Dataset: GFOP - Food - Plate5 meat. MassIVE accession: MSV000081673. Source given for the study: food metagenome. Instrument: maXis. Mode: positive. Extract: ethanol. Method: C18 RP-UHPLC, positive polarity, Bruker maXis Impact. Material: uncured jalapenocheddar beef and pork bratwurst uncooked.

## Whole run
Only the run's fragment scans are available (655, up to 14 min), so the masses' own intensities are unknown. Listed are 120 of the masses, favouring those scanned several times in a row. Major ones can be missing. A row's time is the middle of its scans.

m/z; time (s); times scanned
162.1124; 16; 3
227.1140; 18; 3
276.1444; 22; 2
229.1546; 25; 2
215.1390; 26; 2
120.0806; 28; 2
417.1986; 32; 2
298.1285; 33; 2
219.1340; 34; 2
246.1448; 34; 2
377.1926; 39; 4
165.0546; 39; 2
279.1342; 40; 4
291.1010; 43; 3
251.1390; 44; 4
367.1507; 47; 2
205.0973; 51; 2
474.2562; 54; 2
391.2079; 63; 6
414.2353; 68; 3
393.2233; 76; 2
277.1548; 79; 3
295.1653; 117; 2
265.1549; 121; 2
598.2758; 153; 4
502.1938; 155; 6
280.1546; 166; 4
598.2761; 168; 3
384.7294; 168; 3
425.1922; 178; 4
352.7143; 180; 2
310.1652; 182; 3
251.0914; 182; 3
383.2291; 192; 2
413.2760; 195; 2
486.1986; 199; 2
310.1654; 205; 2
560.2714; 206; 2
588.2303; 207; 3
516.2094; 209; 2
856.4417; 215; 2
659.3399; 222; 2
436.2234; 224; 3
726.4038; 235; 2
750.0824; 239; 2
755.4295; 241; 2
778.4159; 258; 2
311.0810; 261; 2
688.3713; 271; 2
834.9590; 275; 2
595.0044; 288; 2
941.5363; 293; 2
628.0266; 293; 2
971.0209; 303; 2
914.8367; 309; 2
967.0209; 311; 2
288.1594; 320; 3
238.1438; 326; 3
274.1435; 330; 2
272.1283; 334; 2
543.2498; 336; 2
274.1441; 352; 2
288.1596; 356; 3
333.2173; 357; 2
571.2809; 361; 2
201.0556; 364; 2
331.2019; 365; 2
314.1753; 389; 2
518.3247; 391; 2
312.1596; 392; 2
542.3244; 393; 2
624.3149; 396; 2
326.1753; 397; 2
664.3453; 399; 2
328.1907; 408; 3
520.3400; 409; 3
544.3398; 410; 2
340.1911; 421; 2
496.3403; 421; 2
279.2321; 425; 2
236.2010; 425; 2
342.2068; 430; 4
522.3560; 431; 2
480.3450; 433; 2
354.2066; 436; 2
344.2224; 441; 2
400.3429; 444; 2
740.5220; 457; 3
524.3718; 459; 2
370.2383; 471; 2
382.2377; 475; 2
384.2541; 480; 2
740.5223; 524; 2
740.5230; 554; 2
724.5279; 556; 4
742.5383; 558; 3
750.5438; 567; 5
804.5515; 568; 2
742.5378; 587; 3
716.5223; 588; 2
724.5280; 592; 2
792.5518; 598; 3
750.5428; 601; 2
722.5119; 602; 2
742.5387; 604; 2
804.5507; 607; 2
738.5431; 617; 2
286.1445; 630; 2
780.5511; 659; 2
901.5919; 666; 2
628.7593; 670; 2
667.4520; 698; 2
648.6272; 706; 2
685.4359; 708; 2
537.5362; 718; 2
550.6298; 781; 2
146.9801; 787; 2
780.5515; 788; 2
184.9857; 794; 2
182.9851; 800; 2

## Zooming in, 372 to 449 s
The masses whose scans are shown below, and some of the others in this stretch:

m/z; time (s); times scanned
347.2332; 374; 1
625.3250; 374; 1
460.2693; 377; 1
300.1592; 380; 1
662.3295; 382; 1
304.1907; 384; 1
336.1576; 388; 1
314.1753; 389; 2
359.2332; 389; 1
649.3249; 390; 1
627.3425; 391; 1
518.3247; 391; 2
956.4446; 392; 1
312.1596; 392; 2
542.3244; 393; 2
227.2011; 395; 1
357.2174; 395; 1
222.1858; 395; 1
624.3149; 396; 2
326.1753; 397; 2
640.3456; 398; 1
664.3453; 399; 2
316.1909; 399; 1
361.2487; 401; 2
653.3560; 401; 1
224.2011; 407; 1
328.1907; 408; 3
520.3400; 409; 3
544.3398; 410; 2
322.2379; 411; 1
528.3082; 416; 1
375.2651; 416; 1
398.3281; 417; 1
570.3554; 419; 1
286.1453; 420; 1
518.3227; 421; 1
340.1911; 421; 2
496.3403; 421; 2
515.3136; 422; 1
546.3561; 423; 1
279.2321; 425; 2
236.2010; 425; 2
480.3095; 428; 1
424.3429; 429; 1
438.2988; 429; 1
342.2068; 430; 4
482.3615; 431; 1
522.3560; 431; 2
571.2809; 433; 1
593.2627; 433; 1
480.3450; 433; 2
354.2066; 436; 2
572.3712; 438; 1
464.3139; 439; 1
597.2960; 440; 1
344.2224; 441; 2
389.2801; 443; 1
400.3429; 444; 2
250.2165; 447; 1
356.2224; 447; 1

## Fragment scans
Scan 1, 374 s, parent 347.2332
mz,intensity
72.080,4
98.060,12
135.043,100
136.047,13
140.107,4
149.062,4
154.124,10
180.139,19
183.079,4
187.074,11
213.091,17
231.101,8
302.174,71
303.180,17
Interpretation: C20H31N2O3+; most likely C20H30N2O3 as [M+H]+. No structure assigned.
Assigned peaks: 98.060 = C5H8NO+ | 135.043 = C8H7O2+ | 140.107 = C8H14NO+ | 180.139 = C11H18NO+ | 231.101 = C14H15O3+ | 302.174 = C18H24NO3+

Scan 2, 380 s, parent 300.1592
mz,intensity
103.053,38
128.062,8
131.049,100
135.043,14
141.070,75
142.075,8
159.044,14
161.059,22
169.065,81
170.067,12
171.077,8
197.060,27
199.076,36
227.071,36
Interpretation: The ion is C18H22NO3+.
Assigned peaks: 103.053 = C8H7+ | 131.049 = C9H7O+ | 135.043 = C8H7O2+ | 141.070 = C11H9+ | 159.044 = C10H7O2+ | 161.059 = C10H9O2+ | 169.065 = C12H9O+ | 197.060 = C13H9O2+ | 199.076 = C13H11O2+ | 227.071 = C14H11O3+

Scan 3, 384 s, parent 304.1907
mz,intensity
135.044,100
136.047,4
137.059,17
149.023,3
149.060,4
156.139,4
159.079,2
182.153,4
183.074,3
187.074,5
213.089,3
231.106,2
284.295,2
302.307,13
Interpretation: Best ion formula, uncertain: C18H26NO3+.
Assigned peaks: 135.044 = C8H7O2+ | 137.059 = C8H9O2+ | 149.060 = C9H9O2+ | 187.074 = C12H11O2+

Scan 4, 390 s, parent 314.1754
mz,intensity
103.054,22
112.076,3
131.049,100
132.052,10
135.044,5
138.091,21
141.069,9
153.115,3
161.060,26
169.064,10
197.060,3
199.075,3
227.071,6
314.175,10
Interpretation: The ion is C19H24NO3+. Class: Benzodioxoles.
Assigned peaks: 103.054 = C8H7+ | 131.049 = C9H7O+ | 135.044 = C8H7O2+ | 138.091 = C8H12NO+ | 141.069 = C11H9+ | 161.060 = C10H9O2+ | 169.064 = C12H9O+ | 227.071 = C14H11O3+ | 314.175 = precursor

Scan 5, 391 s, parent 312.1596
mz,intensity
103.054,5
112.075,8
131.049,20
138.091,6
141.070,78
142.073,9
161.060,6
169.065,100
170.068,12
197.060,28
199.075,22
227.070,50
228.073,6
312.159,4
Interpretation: The ion is C19H22NO3+. Class: Benzodioxoles.
Assigned peaks: 103.054 = C8H7+ | 112.075 = C6H10NO+ | 131.049 = C9H7O+ | 138.091 = C8H12NO+ | 141.070 = C11H9+ | 161.060 = C10H9O2+ | 169.065 = C12H9O+ | 197.060 = C13H9O2+ | 199.075 = C13H11O2+ | 227.070 = C14H11O3+ | 312.159 = precursor

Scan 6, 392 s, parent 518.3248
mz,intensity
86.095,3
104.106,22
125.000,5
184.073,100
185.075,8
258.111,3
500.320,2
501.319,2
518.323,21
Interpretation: [M+H]+ of LPC 18:3, C26H48NO7P (rule-based lipid annotation).
Assigned peaks: 125.000 = C2H6O4P+ | 184.073 = C5H15NO4P+ | 518.323 = precursor

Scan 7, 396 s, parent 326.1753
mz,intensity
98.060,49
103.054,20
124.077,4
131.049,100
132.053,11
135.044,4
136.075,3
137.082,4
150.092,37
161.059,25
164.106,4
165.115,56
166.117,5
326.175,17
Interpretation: The ion is C20H24NO3+. Class: Benzodioxoles.
Assigned peaks: 98.060 = C5H8NO+ | 103.054 = C8H7+ | 131.049 = C9H7O+ | 150.092 = C9H12NO+ | 161.059 = C10H9O2+ | 165.115 = C10H15NO+• | 326.175 = precursor

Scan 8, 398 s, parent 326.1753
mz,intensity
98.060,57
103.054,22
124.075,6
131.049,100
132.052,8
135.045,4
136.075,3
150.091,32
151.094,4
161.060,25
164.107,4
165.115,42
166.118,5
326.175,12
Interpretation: The ion is C20H24NO3+. Class: Benzodioxoles.
Assigned peaks: 98.060 = C5H8NO+ | 103.054 = C8H7+ | 124.075 = C7H10NO+ | 131.049 = C9H7O+ | 150.091 = C9H12NO+ | 161.060 = C10H9O2+ | 165.115 = C10H15NO+• | 326.175 = precursor

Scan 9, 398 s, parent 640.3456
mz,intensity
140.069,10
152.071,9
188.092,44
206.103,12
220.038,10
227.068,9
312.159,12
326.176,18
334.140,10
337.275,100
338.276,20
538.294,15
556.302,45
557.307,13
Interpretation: C29H55NO12P+; most likely C29H54NO12P as [M+H]+. No structure assigned. Class: Glycerophospholipids.
Assigned peaks: 152.071 = C8H10NO2+ | 188.092 = C8H14NO4+ | 206.103 = C8H16NO5+ | 227.068 = C7H16O6P+ | 312.159 = C19H22NO3+ | 326.176 = C20H24NO3+ | 334.140 = C14H25NO6P+ | 337.275 = C21H37O3+ | 538.294 = C28H45NO7P+ | 556.302 = C28H47NO8P+
Ranked candidates for C29H54NO12P [M+H]+: CCCCCC=CCC=CCCCCCCCC(=O)OCC(O)COP(=O)(O)OCCNCC1(O)OCC(O)C(O)C1O: 0.44 | CCCCCC=CCC=CCCCCCCCC(=O)OC(CO)COP(=O)(O)OCCNCC1(O)OCC(O)C(O)C1O: 0.27 | Hexosyl LPE 18:2, CCCCCC=CCC=CCCCCCCCC(=O)OC(CO)COP(=O)(O)OCCNC1OC(CO)C(O)C(O)C1O: 0.06 | something else: 0.23

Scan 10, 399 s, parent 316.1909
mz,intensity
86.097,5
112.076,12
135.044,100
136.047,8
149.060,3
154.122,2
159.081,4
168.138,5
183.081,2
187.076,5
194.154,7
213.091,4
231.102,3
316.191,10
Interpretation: Level 3: C19H25NO3 | [M+H]+ | piperettine or isomer | O=C(CCCCC=Cc1ccc2c(c1)OCO2)N1CCCCC1.
Assigned peaks: 112.076 = C6H10NO+ | 135.044 = C8H7O2+ | 187.076 = C12H11O2+ | 194.154 = C12H20NO+ | 231.102 = C14H15O3+ | 316.191 = precursor

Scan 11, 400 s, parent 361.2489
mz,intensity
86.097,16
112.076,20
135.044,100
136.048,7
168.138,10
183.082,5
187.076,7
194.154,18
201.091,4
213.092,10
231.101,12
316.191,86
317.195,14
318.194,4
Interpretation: C21H33N2O3+; most likely C21H32N2O3 as [M+H]+. No structure assigned. Class: Benzodioxoles.
Assigned peaks: 86.097 = C5H12N+ | 112.076 = C6H10NO+ | 135.044 = C8H7O2+ | 168.138 = C10H18NO+ | 187.076 = C12H11O2+ | 194.154 = C12H20NO+ | 231.101 = C14H15O3+ | 316.191 = C19H26NO3+

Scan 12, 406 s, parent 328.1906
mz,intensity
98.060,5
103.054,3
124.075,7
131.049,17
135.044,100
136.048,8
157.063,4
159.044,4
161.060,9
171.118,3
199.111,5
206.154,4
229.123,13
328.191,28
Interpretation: The ion is C20H26NO3+. Class: Benzodioxoles.
Assigned peaks: 98.060 = C5H8NO+ | 124.075 = C7H10NO+ | 131.049 = C9H7O+ | 135.044 = C8H7O2+ | 159.044 = C10H7O2+ | 161.060 = C10H9O2+ | 199.111 = C14H15O+ | 206.154 = C13H20NO+ | 229.123 = C15H17O2+ | 328.191 = precursor

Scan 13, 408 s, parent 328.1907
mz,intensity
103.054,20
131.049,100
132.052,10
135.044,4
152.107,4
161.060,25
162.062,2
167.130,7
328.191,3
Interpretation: The ion is C20H26NO3+. Class: Benzodioxoles.
Assigned peaks: 103.054 = C8H7+ | 131.049 = C9H7O+ | 152.107 = C9H14NO+ | 161.060 = C10H9O2+ | 328.191 = precursor

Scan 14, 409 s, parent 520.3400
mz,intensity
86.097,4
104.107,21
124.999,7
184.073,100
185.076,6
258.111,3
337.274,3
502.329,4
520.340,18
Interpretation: Fragments are those of a lysophosphatidylcholine. Mass fits LPC 18:2, C26H50NO7P, as [M+H]+.
Assigned peaks: 104.107 = C5H14NO+ | 124.999 = C2H6O4P+ | 184.073 = C5H15NO4P+ | 502.329 = C26H49NO6P+ | 520.340 = precursor

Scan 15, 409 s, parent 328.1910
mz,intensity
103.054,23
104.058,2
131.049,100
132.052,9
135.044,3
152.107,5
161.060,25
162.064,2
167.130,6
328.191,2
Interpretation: The ion is C20H26NO3+.
Assigned peaks: 103.054 = C8H7+ | 131.049 = C9H7O+ | 152.107 = C9H14NO+ | 161.060 = C10H9O2+ | 328.191 = precursor

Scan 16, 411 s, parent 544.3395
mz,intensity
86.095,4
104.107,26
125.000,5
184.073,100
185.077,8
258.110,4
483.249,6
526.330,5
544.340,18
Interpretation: Fragments are those of a lysophosphatidylcholine. Mass fits LPC 20:4, C28H50NO7P, as [M+H]+. Double-bond position and branching are not determined.
Assigned peaks: 104.107 = C5H14NO+ | 125.000 = C2H6O4P+ | 184.073 = C5H15NO4P+ | 258.110 = C8H21NO6P+ | 526.330 = C28H49NO6P+ | 544.340 = precursor

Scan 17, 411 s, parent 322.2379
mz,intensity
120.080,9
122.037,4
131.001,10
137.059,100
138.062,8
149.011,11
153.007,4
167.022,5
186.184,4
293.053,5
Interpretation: The ion is C19H32NO3+. Class: Phenols.
Assigned peaks: 120.080 = C8H10N+ | 137.059 = C8H9O2+

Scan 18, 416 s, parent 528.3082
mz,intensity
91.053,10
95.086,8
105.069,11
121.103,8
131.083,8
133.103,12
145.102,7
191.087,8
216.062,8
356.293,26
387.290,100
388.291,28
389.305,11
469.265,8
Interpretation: LPE 22:5, C27H46NO7P, [M+H]+; lysophosphatidylethanolamine by its class-specific fragments.
Assigned peaks: 95.086 = C7H11+ | 105.069 = C8H9+ | 145.102 = C11H13+ | 216.062 = C5H15NO6P+ | 356.293 = C24H38NO+ | 387.290 = C25H39O3+ | 389.305 = C25H41O3+

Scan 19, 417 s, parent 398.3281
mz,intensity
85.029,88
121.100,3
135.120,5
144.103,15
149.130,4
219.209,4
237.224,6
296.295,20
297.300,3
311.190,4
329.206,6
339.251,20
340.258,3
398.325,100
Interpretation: acylcarnitine; CAR 16:1; C23H43NO4; [M+H]+.
Assigned peaks: 85.029 = C4H5O2+ | 144.103 = C7H14NO2+ | 296.295 = C19H38NO+ | 398.325 = precursor

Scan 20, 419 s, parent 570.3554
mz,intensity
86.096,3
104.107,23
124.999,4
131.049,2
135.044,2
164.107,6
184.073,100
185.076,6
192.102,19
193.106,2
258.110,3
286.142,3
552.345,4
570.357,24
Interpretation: LPC 22:5, C30H52NO7P, [M+H]+; lysophosphatidylcholine by its class-specific fragments.
Assigned peaks: 104.107 = C5H14NO+ | 164.107 = C10H14NO+ | 184.073 = C5H15NO4P+ | 192.102 = C11H14NO2+ | 570.357 = precursor

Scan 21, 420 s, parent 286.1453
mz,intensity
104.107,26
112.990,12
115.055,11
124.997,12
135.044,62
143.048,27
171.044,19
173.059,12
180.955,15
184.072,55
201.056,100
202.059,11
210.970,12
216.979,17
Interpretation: Small ions: 104.107 C5H14NO+.

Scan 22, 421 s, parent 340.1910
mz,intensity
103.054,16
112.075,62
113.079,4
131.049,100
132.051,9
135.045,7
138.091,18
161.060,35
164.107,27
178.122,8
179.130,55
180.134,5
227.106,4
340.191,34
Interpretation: The ion is C21H26NO3+. Class: Benzodioxoles.
Assigned peaks: 103.054 = C8H7+ | 112.075 = C6H10NO+ | 131.049 = C9H7O+ | 135.045 = C8H7O2+ | 138.091 = C8H12NO+ | 161.060 = C10H9O2+ | 164.107 = C10H14NO+ | 178.122 = C11H16NO+ | 179.130 = C11H17NO+• | 340.191 = precursor

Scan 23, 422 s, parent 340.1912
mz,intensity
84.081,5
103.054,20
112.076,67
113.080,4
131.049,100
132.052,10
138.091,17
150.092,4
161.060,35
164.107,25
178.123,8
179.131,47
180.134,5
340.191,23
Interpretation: The ion is C21H26NO3+.
Assigned peaks: 84.081 = C5H10N+ | 103.054 = C8H7+ | 112.076 = C6H10NO+ | 131.049 = C9H7O+ | 138.091 = C8H12NO+ | 150.092 = C9H12NO+ | 161.060 = C10H9O2+ | 164.107 = C10H14NO+ | 178.123 = C11H16NO+ | 179.131 = C11H17NO+• | 340.191 = precursor

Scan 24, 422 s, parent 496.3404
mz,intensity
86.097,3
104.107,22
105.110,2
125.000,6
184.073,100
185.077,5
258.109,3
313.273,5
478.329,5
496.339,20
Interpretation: Fragments are those of a lysophosphatidylcholine. Mass fits LPC 16:0, C24H50NO7P, as [M+H]+.
Assigned peaks: 104.107 = C5H14NO+ | 125.000 = C2H6O4P+ | 184.073 = C5H15NO4P+ | 313.273 = C19H37O3+ | 478.329 = C24H49NO6P+ | 496.339 = precursor

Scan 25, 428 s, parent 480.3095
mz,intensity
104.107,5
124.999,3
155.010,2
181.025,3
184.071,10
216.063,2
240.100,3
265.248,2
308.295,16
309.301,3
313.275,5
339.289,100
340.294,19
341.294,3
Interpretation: The ion is C23H47NO7P+. Class: Glycerophospholipids.
Assigned peaks: 104.107 = C5H14NO+ | 308.295 = C20H38NO+ | 313.275 = C19H37O3+ | 339.289 = C21H39O3+

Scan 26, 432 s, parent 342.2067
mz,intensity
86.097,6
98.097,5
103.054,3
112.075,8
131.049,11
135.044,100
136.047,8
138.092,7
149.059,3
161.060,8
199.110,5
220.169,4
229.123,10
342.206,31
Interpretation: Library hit: Pipernonaline; C21H27NO3; [M+H]+; C1CCN(C(=O)C=CCCCCC=Cc2ccc3c(c2)OCO3)CC1.
Assigned peaks: 86.097 = C5H12N+ (*N1CCCCC1) | 98.097 = C6H12N+ | 103.054 = C8H7+ | 112.075 = C6H10NO+ (*C(=O)N1CCCCC1) | 131.049 = C9H7O+ | 135.044 = C8H7O2+ | 138.092 = C8H12NO+ (*C=CC(=O)N1CCCCC1) | 149.059 = C9H9O2+ (*C=Cc1ccc2c(c1)OCO2) | 161.060 = C10H9O2+ (*CC=Cc1ccc2c(c1)OCO2) | 220.169 = C14H22NO+ (*C=CCCCCC=CC(=O)N1CCCCC1) | 229.123 = C15H17O2+ (*C=CCCCCC=Cc1ccc2c(c1)OCO2) | 342.206 = precursor

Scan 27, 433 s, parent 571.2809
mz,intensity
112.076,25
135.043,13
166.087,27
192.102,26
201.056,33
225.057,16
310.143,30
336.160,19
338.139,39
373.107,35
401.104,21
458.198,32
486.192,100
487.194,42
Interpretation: Tentatively O=C(C1C=CC(c2ccc3c(c2)OCO3)C(C=Cc2ccc3c(c2)OCO3)C1C(=O)N1CCCCC1)N1CCCCC1 or a related isomer (C34H38N2O6, [M+H]+).
Assigned peaks: 112.076 = C6H10NO+ | 135.043 = C8H7O2+ | 166.087 = C9H12NO2+ | 192.102 = C11H14NO2+ | 310.143 = C19H20NO3+ | 336.160 = C21H22NO3+ | 338.139 = C20H20NO4+ | 373.107 = C23H17O5+ | 458.198 = C31H26N2O2+• | 486.192 = C29H28NO6+
Ranked candidates for C34H38N2O6 [M+H]+: O=C(C1C=CC(c2ccc3c(c2)OCO3)C(C=Cc2ccc3c(c2)OCO3)C1C(=O)N1CCCCC1)N1CCCCC1: 0.29 | O=C(C1C=CC(c2ccc3c(c2)OCO3)C(C(=O)N2CCCCC2)C1C=Cc1ccc2c(c1)OCO2)N1CCCCC1: 0.13 | Pipercyclobutanamide A(rel), O=C(C=CC1C(C=Cc2ccc3c(c2)OCO3)C(C(=O)N2CCCCC2)C1c1ccc2c(c1)OCO2)N1CCCCC1: 0.05 | O=C(C=CC1C(c2ccc3c(c2)OCO3)C=CC(C(=O)N2CCCCC2)C1c1ccc2c(c1)OCO2)N1CCCCC1: 0.05 | O=C(C1C(C=Cc2ccc3c(c2)OCO3)C(C=Cc2ccc3c(c2)OCO3)C1C(=O)N1CCCCC1)N1CCCCC1: 0.03 | something else: 0.45

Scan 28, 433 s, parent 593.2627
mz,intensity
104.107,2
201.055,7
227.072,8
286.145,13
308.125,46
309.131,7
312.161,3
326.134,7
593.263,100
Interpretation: Comes out with scan 27, and together they fit one molecule, C34H38N2O6, as [M+H]+ there and [M+Na]+ here. That would make the ion C34H38N2NaO6+.
Assigned peaks: 104.107 = C5H14NO+ | 201.055 = C12H9O3+ | 227.072 = C17H9N+• | 286.145 = C17H20NO3+ | 308.125 = C17H19NNaO3+ | 593.263 = precursor

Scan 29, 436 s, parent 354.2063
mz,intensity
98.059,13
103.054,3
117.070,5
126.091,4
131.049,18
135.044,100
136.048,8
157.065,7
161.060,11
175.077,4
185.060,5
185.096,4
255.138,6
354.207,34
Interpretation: The ion is C22H28NO3+. Class: Benzodioxoles.
Assigned peaks: 98.059 = C5H8NO+ | 117.070 = C9H9+ | 131.049 = C9H7O+ | 135.044 = C8H7O2+ | 157.065 = C11H9O+ | 161.060 = C10H9O2+ | 185.060 = C12H9O2+ | 185.096 = C13H13O+ | 255.138 = C17H19O2+ | 354.207 = precursor

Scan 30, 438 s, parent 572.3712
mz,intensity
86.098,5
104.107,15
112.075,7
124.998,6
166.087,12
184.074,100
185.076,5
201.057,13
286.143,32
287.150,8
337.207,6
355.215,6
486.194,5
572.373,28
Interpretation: Lipid: LPC 22:4 (C30H54NO7P, [M+H]+).
Assigned peaks: 104.107 = C5H14NO+ | 112.075 = C6H10NO+ | 166.087 = C9H12NO2+ | 184.074 = C5H15NO4P+ | 286.143 = C17H20NO3+ | 572.373 = precursor

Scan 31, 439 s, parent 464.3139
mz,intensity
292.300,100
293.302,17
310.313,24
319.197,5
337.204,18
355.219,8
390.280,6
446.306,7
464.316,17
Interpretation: Lipid LPE O-18:2 (C23H46NO6P, [M+H]+), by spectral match. Belongs to ether lysophosphatidylethanolamine.
Assigned peaks: 292.300 = C20H38N+ | 464.316 = precursor

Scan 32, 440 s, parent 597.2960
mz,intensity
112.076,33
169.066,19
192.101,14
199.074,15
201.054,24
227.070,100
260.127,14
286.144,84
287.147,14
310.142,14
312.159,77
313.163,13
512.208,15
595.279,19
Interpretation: C36H41N2O6+; most likely C36H40N2O6 as [M+H]+. No structure assigned. Class: Benzodioxoles.
Assigned peaks: 112.076 = C6H10NO+ | 192.101 = C11H14NO2+ | 201.054 = C12H9O3+ | 227.070 = C14H11O3+ | 260.127 = C15H18NO3+ | 286.144 = C17H20NO3+ | 312.159 = C19H22NO3+ | 512.208 = C31H30NO6+
Ranked candidates for C36H40N2O6 [M+H]+: O=C(C1C=CC(C=Cc2ccc3c(c2)OCO3)C(C=Cc2ccc3c(c2)OCO3)C1C(=O)N1CCCCC1)N1CCCCC1: 0.07 | Pipercyclobutanamide B, O=C(C=CC1C(C=CC=Cc2ccc3c(c2)OCO3)C(C(=O)N2CCCCC2)C1c1ccc2c(c1)OCO2)N1CCCCC1: 0.05 | O=C(C=CC1C(C=Cc2ccc3c(c2)OCO3)C(C=Cc2ccc3c(c2)OCO3)C1C(=O)N1CCCCC1)N1CCCCC1: 0.04 | O=C(C=CC1C(C=Cc2ccc3c(c2)OCO3)C(C=CC(=O)N2CCCCC2)C1c1ccc2c(c1)OCO2)N1CCCCC1 (in silico): 0.04 | something else: 0.80

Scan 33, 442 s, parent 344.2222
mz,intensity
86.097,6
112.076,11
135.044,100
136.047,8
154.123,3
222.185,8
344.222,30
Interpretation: Piperolein B, C21H29NO3, [M+H]+, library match (level 2). SMILES O=C(CCCCCCC=Cc1ccc2c(c1)OCO2)N1CCCCC1. Compound class: Organoheterocyclic compounds > Benzodioxoles.
Assigned peaks: 86.097 = C5H12N+ (*N1CCCCC1) | 112.076 = C6H10NO+ (*C(=O)N1CCCCC1) | 135.044 = C8H7O2+ | 154.123 = C9H16NO+ (*CCCC(=O)N1CCCCC1) | 222.185 = C14H24NO+ (*C=CCCCCCCC(=O)N1CCCCC1) | 344.222 = precursor

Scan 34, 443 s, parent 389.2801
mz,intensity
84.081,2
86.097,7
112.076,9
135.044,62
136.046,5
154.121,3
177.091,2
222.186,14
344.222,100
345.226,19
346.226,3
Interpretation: C23H37N2O3+; most likely C23H33NO3 as [M+NH4]+. No structure assigned.
Assigned peaks: 86.097 = C5H12N+ | 112.076 = C6H10NO+ | 135.044 = C8H7O2+ | 222.186 = C14H24NO+ | 344.222 = C21H30NO3+
Ranked candidates for C23H33NO3 [M+NH4]+: 11-(1,3-benzodioxol-5-yl)-1-piperidin-1-ylundec-10-en-1-one, O=C(CCCCCCCCC=Cc1ccc2c(c1)OCO2)N1CCCCC1 (in silico): 0.21 | something else: 0.79

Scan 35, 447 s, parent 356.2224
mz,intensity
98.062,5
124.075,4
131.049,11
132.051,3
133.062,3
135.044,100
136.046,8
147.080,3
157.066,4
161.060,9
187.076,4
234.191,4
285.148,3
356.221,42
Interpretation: The ion is C22H30NO3+. Class: Benzodioxoles.
Assigned peaks: 131.049 = C9H7O+ | 135.044 = C8H7O2+ | 161.060 = C10H9O2+ | 187.076 = C12H11O2+ | 356.221 = precursor

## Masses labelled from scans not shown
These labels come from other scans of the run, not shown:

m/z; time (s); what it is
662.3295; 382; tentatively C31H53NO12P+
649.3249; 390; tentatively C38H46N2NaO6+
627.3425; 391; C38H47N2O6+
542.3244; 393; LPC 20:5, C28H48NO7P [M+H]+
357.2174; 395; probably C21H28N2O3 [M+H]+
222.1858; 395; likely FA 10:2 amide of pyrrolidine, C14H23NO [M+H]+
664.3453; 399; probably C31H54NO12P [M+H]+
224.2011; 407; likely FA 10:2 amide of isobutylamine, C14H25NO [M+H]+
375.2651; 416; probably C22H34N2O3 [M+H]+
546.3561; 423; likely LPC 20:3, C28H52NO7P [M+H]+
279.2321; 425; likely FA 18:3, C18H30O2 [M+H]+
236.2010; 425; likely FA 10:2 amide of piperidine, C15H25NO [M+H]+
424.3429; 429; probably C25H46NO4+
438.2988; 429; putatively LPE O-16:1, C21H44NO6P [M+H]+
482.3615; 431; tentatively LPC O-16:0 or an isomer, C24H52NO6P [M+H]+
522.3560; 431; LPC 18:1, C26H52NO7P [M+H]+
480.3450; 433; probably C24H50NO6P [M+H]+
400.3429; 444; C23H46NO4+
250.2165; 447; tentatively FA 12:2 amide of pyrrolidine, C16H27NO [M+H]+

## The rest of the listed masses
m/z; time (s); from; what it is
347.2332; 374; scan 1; probably C20H30N2O3 [M+H]+
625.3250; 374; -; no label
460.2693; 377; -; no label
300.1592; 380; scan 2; C18H22NO3+
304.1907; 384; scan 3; tentatively C18H26NO3+
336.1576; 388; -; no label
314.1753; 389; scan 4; C19H24NO3+
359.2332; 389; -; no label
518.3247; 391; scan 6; LPC 18:3, C26H48NO7P [M+H]+
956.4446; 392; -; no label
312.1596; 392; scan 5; C19H22NO3+
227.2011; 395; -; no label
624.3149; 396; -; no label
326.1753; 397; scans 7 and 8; C20H24NO3+
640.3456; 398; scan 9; probably C29H54NO12P [M+H]+
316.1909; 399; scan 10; tentatively piperettine or an isomer, C19H25NO3 [M+H]+
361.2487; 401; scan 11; probably C21H32N2O3 [M+H]+
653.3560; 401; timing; probably [2M+Na]+ of the molecule that gives 316.1909 (tentatively piperettine or an isomer)
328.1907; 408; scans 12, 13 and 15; C20H26NO3+
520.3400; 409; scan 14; LPC 18:2, C26H50NO7P [M+H]+
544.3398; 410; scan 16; LPC 20:4, C28H50NO7P [M+H]+
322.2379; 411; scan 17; C19H32NO3+
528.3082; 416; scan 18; LPE 22:5, C27H46NO7P [M+H]+
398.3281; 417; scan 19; CAR 16:1, C23H43NO4 [M+H]+
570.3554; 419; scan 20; LPC 22:5, C30H52NO7P [M+H]+
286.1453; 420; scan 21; no label
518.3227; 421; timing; probably [M+Na]+ of the molecule that gives 496.3403 (LPC 16:0)
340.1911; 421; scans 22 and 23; C21H26NO3+
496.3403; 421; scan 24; LPC 16:0, C24H50NO7P [M+H]+
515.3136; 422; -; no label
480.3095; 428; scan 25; C23H47NO7P+
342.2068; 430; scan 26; putatively Pipernonaline, C21H27NO3 [M+H]+
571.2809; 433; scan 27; tentatively O=C(C1C=CC(c2ccc3c(c2)OCO3)C(C=Cc2ccc3c(c2)OCO3)C1C(=O)N1CCCCC1)N1CCCCC1 or an isomer, C34H38N2O6 [M+H]+
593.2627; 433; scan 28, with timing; probably [M+Na]+ of the molecule that gives 571.2809 (C34H38N2O6)
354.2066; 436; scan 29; C22H28NO3+
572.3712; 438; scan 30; LPC 22:4, C30H54NO7P [M+H]+
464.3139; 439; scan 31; putatively LPE O-18:2, C23H46NO6P [M+H]+
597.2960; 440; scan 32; probably C36H40N2O6 [M+H]+
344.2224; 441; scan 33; putatively Piperolein B, C21H29NO3 [M+H]+
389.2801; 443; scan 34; probably C23H33NO3 [M+NH4]+
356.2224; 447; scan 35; C22H30NO3+

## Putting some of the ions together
- At 399 s, 2 masses probably come from one molecule, tentatively piperettine or an isomer (C19H25NO3): 316.1909 [M+H]+ and 653.3560 [2M+Na]+.
- At 421 s, 2 masses probably come from one molecule, LPC 16:0 (C24H50NO7P): 496.3403 [M+H]+ and 518.3227 [M+Na]+.
- At 433 s, 2 masses probably come from one molecule, tentatively O=C(C1C=CC(c2ccc3c(c2)OCO3)C(C=Cc2ccc3c(c2)OCO3)C1C(=O)N1CCCCC1)N1CCCCC1 or an isomer (C34H38N2O6): 571.2809 [M+H]+ and 593.2627 [M+Na]+.